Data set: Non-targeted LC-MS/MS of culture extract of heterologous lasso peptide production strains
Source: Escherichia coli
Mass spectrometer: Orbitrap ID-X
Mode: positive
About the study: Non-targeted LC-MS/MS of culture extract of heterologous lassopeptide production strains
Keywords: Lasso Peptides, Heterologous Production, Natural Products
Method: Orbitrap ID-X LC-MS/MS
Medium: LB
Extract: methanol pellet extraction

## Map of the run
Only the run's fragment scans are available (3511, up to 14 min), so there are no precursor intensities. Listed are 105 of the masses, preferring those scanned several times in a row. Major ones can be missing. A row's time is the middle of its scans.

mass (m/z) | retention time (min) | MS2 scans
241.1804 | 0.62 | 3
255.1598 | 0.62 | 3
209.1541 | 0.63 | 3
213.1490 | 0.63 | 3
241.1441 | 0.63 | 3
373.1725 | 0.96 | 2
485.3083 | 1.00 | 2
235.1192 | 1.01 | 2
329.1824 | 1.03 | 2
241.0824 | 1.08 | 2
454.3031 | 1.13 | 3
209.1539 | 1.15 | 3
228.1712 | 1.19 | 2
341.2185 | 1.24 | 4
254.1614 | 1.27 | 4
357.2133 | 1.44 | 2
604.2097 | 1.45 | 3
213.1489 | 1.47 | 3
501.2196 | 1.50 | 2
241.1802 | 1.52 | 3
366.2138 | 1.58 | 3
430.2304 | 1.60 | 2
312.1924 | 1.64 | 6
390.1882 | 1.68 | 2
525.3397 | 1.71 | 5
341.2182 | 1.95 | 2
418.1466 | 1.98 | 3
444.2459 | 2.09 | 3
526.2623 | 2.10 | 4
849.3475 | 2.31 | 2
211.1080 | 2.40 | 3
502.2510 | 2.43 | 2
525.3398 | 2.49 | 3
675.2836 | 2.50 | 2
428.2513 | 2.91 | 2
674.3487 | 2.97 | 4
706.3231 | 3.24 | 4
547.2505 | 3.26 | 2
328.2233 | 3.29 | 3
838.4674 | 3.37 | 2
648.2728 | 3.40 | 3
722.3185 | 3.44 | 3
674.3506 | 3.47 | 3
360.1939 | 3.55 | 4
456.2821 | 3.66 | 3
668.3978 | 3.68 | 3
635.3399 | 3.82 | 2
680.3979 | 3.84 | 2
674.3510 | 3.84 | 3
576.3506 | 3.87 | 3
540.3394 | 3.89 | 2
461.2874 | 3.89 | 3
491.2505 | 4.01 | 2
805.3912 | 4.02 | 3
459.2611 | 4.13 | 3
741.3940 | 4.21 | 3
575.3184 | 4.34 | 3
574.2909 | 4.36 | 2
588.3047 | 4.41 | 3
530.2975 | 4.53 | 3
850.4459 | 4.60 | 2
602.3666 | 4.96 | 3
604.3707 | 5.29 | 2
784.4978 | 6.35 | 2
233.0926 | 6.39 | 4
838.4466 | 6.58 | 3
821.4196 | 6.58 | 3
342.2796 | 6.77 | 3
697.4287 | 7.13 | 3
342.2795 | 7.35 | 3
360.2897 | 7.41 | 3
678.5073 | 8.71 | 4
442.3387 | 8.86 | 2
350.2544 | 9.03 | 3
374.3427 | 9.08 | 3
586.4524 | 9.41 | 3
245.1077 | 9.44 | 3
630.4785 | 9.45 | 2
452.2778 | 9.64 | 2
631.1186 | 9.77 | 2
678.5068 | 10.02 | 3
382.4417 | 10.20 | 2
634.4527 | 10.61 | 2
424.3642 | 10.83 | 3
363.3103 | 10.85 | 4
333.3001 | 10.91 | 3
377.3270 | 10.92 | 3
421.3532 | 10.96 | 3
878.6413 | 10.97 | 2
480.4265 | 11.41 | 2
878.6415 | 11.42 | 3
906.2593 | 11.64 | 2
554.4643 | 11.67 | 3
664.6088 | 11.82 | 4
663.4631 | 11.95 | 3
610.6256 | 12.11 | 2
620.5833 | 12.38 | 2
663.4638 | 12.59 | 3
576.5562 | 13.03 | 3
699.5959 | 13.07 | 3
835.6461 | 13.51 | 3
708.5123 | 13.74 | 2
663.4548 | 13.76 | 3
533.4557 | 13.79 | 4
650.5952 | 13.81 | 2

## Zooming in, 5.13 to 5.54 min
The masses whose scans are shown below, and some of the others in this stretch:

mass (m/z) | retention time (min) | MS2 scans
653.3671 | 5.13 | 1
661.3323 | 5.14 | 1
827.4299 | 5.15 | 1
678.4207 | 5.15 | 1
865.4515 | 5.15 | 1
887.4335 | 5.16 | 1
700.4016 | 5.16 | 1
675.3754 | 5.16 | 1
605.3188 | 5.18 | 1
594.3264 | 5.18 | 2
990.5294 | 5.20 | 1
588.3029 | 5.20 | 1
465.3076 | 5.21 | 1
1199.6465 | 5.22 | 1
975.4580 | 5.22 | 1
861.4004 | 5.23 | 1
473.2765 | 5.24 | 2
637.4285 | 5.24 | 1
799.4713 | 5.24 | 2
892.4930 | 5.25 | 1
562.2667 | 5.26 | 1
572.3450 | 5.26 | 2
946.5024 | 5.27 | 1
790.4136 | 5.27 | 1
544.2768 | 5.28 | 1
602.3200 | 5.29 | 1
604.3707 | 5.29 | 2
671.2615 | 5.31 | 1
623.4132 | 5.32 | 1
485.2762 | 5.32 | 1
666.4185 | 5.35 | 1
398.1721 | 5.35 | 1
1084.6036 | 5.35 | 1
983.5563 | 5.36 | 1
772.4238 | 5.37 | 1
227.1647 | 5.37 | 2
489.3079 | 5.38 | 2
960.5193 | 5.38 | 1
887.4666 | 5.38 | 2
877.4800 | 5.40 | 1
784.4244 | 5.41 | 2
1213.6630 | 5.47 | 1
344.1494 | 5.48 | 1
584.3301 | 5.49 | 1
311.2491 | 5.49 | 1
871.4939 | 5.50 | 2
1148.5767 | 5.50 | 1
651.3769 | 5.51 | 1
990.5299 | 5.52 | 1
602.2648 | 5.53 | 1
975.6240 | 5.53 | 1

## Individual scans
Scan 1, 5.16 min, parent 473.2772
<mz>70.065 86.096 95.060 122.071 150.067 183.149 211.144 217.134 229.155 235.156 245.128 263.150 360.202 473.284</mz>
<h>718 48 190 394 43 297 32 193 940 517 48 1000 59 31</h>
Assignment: Fragment formulas: 263.150 C13H19N4O2+, 229.155 C11H21N2O3+, 70.065 C4H8N+. Likely formula C25H36N4O5 ([M+H]+, ion C25H37N4O5+). Confidence 0.91.
Candidates for C25H36N4O5 [M+H]+, with the chance of each:
- CCC(C)C(NC(=O)C1CCCN1C(=O)C(Cc1ccccc1)NC(=O)C1CCCN1)C(=O)O (in silico) (10%)
- CC(C)CC(NC(=O)C1CCCN1C(=O)C(Cc1ccccc1)NC(=O)C1CCCN1)C(=O)O (in silico) (3%)
- none of these (87%)

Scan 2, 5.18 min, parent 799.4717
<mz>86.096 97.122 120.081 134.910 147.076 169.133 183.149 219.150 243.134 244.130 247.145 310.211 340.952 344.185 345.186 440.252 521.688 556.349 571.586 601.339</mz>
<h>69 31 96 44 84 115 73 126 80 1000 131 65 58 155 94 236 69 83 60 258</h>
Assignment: Likely formula C40H62N8O9 ([M+H]+, ion C40H63N8O9+). This scan alone may not settle the call. Confidence 0.72.

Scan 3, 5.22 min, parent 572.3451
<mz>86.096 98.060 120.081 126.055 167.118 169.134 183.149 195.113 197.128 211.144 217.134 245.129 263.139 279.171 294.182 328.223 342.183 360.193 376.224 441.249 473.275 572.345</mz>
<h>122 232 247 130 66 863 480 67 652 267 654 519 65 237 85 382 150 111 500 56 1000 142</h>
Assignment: Assigned ions: 473.275 C25H37N4O5+, 169.134 C9H17N2O+. [M+H]+ of C30H45N5O6; a weak lead is CC(C)CC(NC(=O)C(Cc1ccccc1)NC(=O)C1CCCN1C(=O)C1CCCN1C(=O)C(N)C(C)C)C(=O)O or something close to it. Confidence 0.55.

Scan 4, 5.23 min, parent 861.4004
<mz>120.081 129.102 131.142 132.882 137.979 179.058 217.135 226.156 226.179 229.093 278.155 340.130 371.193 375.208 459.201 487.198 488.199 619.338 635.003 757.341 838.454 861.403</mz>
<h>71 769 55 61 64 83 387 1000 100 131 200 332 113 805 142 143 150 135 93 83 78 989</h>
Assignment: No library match. No formula scored well. Small ions: 129.102 C6H13N2O+, 120.081 C8H10N+.

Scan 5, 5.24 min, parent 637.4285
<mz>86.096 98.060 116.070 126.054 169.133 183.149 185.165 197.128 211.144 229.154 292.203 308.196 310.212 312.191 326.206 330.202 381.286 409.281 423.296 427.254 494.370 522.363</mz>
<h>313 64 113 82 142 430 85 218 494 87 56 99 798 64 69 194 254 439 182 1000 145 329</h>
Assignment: Fragment formulas: 427.254 C20H35N4O6+, 310.212 C16H28N3O3+. Likely formula C32H56N6O7 ([M+H]+, ion C32H57N6O7+). Confidence 0.97.

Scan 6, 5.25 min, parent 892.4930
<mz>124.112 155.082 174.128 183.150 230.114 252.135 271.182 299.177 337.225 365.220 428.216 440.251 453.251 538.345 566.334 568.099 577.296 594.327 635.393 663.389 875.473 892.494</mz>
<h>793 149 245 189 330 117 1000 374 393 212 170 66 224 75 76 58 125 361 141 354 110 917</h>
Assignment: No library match. No formula scored well. Small ions: 174.128 C12H16N+, 155.082 C7H11N2O2+, 124.112 C8H14N+.

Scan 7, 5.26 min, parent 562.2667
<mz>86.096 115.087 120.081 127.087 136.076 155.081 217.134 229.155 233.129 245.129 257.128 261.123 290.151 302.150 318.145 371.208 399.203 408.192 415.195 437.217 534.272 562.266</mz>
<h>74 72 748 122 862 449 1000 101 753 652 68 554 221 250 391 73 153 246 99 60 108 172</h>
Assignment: Peaks explained: 217.134 C13H17N2O+, 136.076 C8H10NO+. Likely formula C30H35N5O6 ([M+H]+, ion C30H36N5O6+). Confidence 0.93.

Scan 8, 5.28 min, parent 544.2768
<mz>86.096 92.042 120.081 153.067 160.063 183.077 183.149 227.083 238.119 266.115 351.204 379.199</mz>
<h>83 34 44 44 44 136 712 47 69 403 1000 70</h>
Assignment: Peaks explained: 183.149 C10H19N2O+, 183.077 C8H11N2O3+, 86.096 C5H12N+. Likely formula C27H37N5O7 ([M+H]+, ion C27H38N5O7+). Confidence 0.92.
Candidates for C27H37N5O7 [M+H]+, with the chance of each:
- CCC(C)C(NC(=O)C1CCCN1C(=O)CNC(=O)C1CCC(=O)N1)C(=O)NC(Cc1ccccc1)C(=O)O (in silico) (21%)
- none of these (79%)

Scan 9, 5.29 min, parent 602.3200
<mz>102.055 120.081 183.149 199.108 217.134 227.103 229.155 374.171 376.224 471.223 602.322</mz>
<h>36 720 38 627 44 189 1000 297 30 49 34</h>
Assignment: Assigned product ions: 229.155 C11H21N2O3+, 199.108 C9H15N2O3+, 120.081 C8H10N+. Likely formula C30H43N5O8 ([M+H]+, ion C30H44N5O8+). Confidence 0.99.
Candidates for C30H43N5O8 [M+H]+, with the chance of each:
- CCC(C)C(NC(=O)C1CCCN1C(=O)C(Cc1ccccc1)NC(=O)C1CCCN1C(=O)C(N)CCC(=O)O)C(=O)O (in silico) (9%)
- CC(C)CC(NC(=O)C1CCCN1C(=O)C(Cc1ccccc1)NC(=O)C1CCCN1C(=O)C(N)CCC(=O)O)C(=O)O (in silico) (4%)
- none of these (87%)

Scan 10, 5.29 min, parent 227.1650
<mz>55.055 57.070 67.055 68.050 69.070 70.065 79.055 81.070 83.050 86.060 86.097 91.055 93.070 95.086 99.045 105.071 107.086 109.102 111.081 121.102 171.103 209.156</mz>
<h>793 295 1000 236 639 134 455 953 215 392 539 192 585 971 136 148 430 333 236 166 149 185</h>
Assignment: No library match. No formula scored well. Mass differences fit C4H8 to 171.103. Small ions: 95.086 C7H11+, 81.070 C6H9+, 69.070 C5H9+, 67.055 C5H7+, 55.055 C4H7+.

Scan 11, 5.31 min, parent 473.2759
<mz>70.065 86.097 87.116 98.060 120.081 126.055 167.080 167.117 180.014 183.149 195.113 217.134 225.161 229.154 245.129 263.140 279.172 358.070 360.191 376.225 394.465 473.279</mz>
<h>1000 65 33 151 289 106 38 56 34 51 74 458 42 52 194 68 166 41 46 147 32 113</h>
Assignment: Fragment formulas: 217.134 C13H17N2O+, 120.081 C8H10N+, 70.065 C4H8N+. Likely formula C25H36N4O5 ([M+H]+, ion C25H37N4O5+). Confidence 0.99.
Candidates for C25H36N4O5 [M+H]+, with the chance of each:
- CC(C)CC(NC(=O)C(Cc1ccccc1)NC(=O)C1CCCN1C(=O)C1CCCN1)C(=O)O (in silico) (16%)
- CCC(C)C(NC(=O)C(Cc1ccccc1)NC(=O)C1CCCN1C(=O)C1CCCN1)C(=O)O (in silico) (7%)
- none of these (77%)

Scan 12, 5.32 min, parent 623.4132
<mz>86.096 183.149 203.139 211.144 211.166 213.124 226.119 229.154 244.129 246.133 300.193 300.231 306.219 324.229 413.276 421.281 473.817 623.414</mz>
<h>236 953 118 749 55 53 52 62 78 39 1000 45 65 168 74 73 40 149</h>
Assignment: Assigned product ions: 324.229 C17H30N3O3+, 244.129 C10H18N3O4+, 211.144 C11H19N2O2+, 203.139 C9H19N2O3+, 183.149 C10H19N2O+, 86.096 C5H12N+. Likely formula C31H54N6O7 ([M+H]+, ion C31H55N6O7+). Confidence 0.92.

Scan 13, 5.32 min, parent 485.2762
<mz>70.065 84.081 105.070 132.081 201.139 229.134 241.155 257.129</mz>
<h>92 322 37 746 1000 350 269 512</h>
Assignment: The ion is C26H37N4O5+. Confidence 0.92.

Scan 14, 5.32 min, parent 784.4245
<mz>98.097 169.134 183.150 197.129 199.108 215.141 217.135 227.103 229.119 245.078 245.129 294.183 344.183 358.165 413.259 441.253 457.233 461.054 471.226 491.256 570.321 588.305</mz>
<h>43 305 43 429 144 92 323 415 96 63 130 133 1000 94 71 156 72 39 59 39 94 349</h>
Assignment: Assigned product ions: 588.305 C34H42N3O6+, 344.183 C16H22N7O2+, 197.129 C10H17N2O2+, 169.134 C9H17N2O+. Likely formula C39H57N7O10 ([M+H]+, ion C39H58N7O10+). Confidence 0.95.
Candidates for C39H57N7O10 [M+H]+, with the chance of each:
- CC(C)C(NC(=O)C(CCC(=O)O)NC(=O)C1CCCN1C(=O)C(Cc1ccccc1)NC(=O)C1CCCN1C(=O)C(NC(=O)C1CCCN1)C(C)C)C(=O)O (in silico) (7%)
- CC(C)C(N)C(=O)N1CCCC1C(=O)N1CCCC1C(=O)NC(Cc1ccccc1)C(=O)N1CCCC1C(=O)NC(CCC(=O)O)C(=O)NC(C(=O)O)C(C)C (in silico) (4%)
- none of these (89%)

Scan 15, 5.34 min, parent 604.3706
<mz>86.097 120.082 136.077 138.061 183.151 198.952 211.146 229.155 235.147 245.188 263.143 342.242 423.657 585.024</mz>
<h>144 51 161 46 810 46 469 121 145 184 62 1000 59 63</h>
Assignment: Likely formula C31H49N5O7 ([M+H]+, ion C31H50N5O7+). Confidence 0.93. Class: Polypeptides. This scan alone may not settle the call.

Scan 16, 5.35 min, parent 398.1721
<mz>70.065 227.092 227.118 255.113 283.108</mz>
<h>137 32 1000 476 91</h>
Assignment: Likely formula C21H23N3O5 ([M+H]+, ion C21H24N3O5+). Confidence 0.94.

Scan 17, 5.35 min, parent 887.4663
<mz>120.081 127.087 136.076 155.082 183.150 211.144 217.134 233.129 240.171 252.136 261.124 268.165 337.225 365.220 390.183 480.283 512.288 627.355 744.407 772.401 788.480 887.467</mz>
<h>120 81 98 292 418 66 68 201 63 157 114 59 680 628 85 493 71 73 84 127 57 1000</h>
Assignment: Fragments: 365.220 C19H25N8+, 233.129 C13H17N2O2+, 183.150 C10H19N2O+, 155.082 C7H11N2O2+. Likely formula C46H62N8O10 ([M+H]+, ion C46H63N8O10+). Confidence 0.76.

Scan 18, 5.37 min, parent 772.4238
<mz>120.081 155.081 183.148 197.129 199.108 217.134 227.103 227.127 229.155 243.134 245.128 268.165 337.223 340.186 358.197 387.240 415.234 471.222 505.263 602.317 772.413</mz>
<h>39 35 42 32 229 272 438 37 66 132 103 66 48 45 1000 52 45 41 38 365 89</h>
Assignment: Assigned ions: 358.197 C16H28N3O6+, 227.103 C10H15N2O4+. Likely formula C38H57N7O10 ([M+H]+, ion C38H58N7O10+). Confidence 0.92. Class: Carboxylic acids and derivatives.

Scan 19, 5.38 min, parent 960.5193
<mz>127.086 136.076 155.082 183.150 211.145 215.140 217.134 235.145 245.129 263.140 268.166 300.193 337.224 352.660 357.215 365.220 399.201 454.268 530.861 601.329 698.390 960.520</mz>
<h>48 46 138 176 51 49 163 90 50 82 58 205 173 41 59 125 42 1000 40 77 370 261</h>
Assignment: Likely formula C49H69N9O11 ([M+H]+, ion C49H70N9O11+). Confidence 0.92.

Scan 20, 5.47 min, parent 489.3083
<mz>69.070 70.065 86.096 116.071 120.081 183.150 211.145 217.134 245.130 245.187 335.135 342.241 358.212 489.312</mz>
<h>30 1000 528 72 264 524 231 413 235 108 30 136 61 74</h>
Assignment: Fragments: 183.150 C10H19N2O+, 86.096 C5H12N+, 70.065 C4H8N+. Likely formula C26H40N4O5 ([M+H]+, ion C26H41N4O5+). Confidence 0.99. Class: Polypeptides.
Candidates for C26H40N4O5 [M+H]+, with the chance of each:
- CCC(C)C(NC(=O)C(NC(=O)C1CCCN1C(=O)C(N)Cc1ccccc1)C(C)CC)C(=O)O (in silico) (8%)
- CCC(C)C(NC(=O)C1CCCN1C(=O)C(N)Cc1ccccc1)C(=O)NC(CC(C)C)C(=O)O (in silico) (4%)
- CCC(C)C(NC(=O)C(CC(C)C)NC(=O)C1CCCN1C(=O)C(N)Cc1ccccc1)C(=O)O (in silico) (3%)
- none of these (85%)

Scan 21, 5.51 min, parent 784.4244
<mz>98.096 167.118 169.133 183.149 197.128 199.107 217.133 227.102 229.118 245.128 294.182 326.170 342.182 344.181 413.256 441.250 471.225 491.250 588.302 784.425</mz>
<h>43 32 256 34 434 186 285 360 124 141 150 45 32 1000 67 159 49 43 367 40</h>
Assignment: Likely formula C39H57N7O10 ([M+H]+, ion C39H58N7O10+). Confidence 0.96. Class: Carboxylic acids and derivatives.
Candidates for C39H57N7O10 [M+H]+, with the chance of each:
- CC(C)C(NC(=O)C(CCC(=O)O)NC(=O)C1CCCN1C(=O)C(Cc1ccccc1)NC(=O)C1CCCN1C(=O)C(NC(=O)C1CCCN1)C(C)C)C(=O)O (in silico) (7%)
- CC(C)C(N)C(=O)N1CCCC1C(=O)N1CCCC1C(=O)NC(Cc1ccccc1)C(=O)N1CCCC1C(=O)NC(CCC(=O)O)C(=O)NC(C(=O)O)C(C)C (in silico) (4%)
- none of these (89%)

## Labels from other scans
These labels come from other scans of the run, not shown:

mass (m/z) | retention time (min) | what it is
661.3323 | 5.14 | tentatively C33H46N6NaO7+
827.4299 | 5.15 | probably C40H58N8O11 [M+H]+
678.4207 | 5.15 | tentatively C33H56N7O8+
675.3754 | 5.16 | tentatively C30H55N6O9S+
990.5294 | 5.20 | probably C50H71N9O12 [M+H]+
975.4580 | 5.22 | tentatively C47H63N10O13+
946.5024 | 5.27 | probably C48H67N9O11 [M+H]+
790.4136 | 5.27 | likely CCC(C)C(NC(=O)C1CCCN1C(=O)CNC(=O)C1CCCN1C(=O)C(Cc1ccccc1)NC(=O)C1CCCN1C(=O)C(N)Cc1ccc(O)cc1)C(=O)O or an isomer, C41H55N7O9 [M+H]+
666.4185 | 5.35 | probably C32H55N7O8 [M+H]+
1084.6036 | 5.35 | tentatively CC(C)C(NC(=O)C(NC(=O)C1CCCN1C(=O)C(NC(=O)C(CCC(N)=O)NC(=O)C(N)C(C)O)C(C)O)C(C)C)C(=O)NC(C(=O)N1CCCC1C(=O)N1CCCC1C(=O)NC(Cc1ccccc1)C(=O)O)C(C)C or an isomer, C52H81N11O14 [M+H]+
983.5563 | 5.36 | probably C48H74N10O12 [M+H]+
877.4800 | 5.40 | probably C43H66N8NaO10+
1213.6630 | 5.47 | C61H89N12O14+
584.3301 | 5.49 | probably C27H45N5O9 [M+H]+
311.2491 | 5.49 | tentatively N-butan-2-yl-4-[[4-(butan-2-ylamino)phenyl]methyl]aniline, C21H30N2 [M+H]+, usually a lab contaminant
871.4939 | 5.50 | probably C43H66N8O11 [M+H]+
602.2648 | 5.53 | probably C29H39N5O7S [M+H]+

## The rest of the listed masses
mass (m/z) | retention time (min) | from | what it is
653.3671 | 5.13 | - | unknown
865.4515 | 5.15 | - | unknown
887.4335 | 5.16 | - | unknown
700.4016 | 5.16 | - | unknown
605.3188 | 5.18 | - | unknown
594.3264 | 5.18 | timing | probably [M+Na]+ of the molecule that gives 572.3450 (C30H45N5O6)
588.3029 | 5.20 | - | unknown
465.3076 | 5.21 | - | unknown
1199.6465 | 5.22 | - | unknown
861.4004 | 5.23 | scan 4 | unknown
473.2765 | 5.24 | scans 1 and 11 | probably C25H36N4O5 [M+H]+
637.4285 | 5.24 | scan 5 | probably C32H56N6O7 [M+H]+
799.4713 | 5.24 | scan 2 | probably C40H62N8O9 [M+H]+
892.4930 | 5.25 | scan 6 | unknown
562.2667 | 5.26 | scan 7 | probably C30H35N5O6 [M+H]+
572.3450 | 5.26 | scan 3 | tentatively CC(C)CC(NC(=O)C(Cc1ccccc1)NC(=O)C1CCCN1C(=O)C1CCCN1C(=O)C(N)C(C)C)C(=O)O or an isomer, C30H45N5O6 [M+H]+
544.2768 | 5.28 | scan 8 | probably C27H37N5O7 [M+H]+
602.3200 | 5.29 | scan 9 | probably C30H43N5O8 [M+H]+
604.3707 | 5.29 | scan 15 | probably C31H49N5O7 [M+H]+
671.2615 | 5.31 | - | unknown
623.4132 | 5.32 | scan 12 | probably C31H54N6O7 [M+H]+
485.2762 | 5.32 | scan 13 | C26H37N4O5+
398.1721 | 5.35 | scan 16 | probably C21H23N3O5 [M+H]+
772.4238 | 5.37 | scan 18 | probably C38H57N7O10 [M+H]+
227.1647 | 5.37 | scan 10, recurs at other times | unknown (perhaps background, or a peak's tail)
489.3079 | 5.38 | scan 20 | probably C26H40N4O5 [M+H]+
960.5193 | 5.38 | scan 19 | probably C49H69N9O11 [M+H]+
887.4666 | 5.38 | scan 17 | probably C46H62N8O10 [M+H]+
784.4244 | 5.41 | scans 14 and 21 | probably C39H57N7O10 [M+H]+
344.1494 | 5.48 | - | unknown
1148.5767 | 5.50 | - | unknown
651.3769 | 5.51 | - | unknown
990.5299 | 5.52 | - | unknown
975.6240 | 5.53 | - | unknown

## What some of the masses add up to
- At 5.26 min, 2 masses probably come from one molecule, tentatively CC(C)CC(NC(=O)C(Cc1ccccc1)NC(=O)C1CCCN1C(=O)C1CCCN1C(=O)C(N)C(C)C)C(=O)O or an isomer (C30H45N5O6): 572.3450 [M+H]+ and 594.3264 [M+Na]+.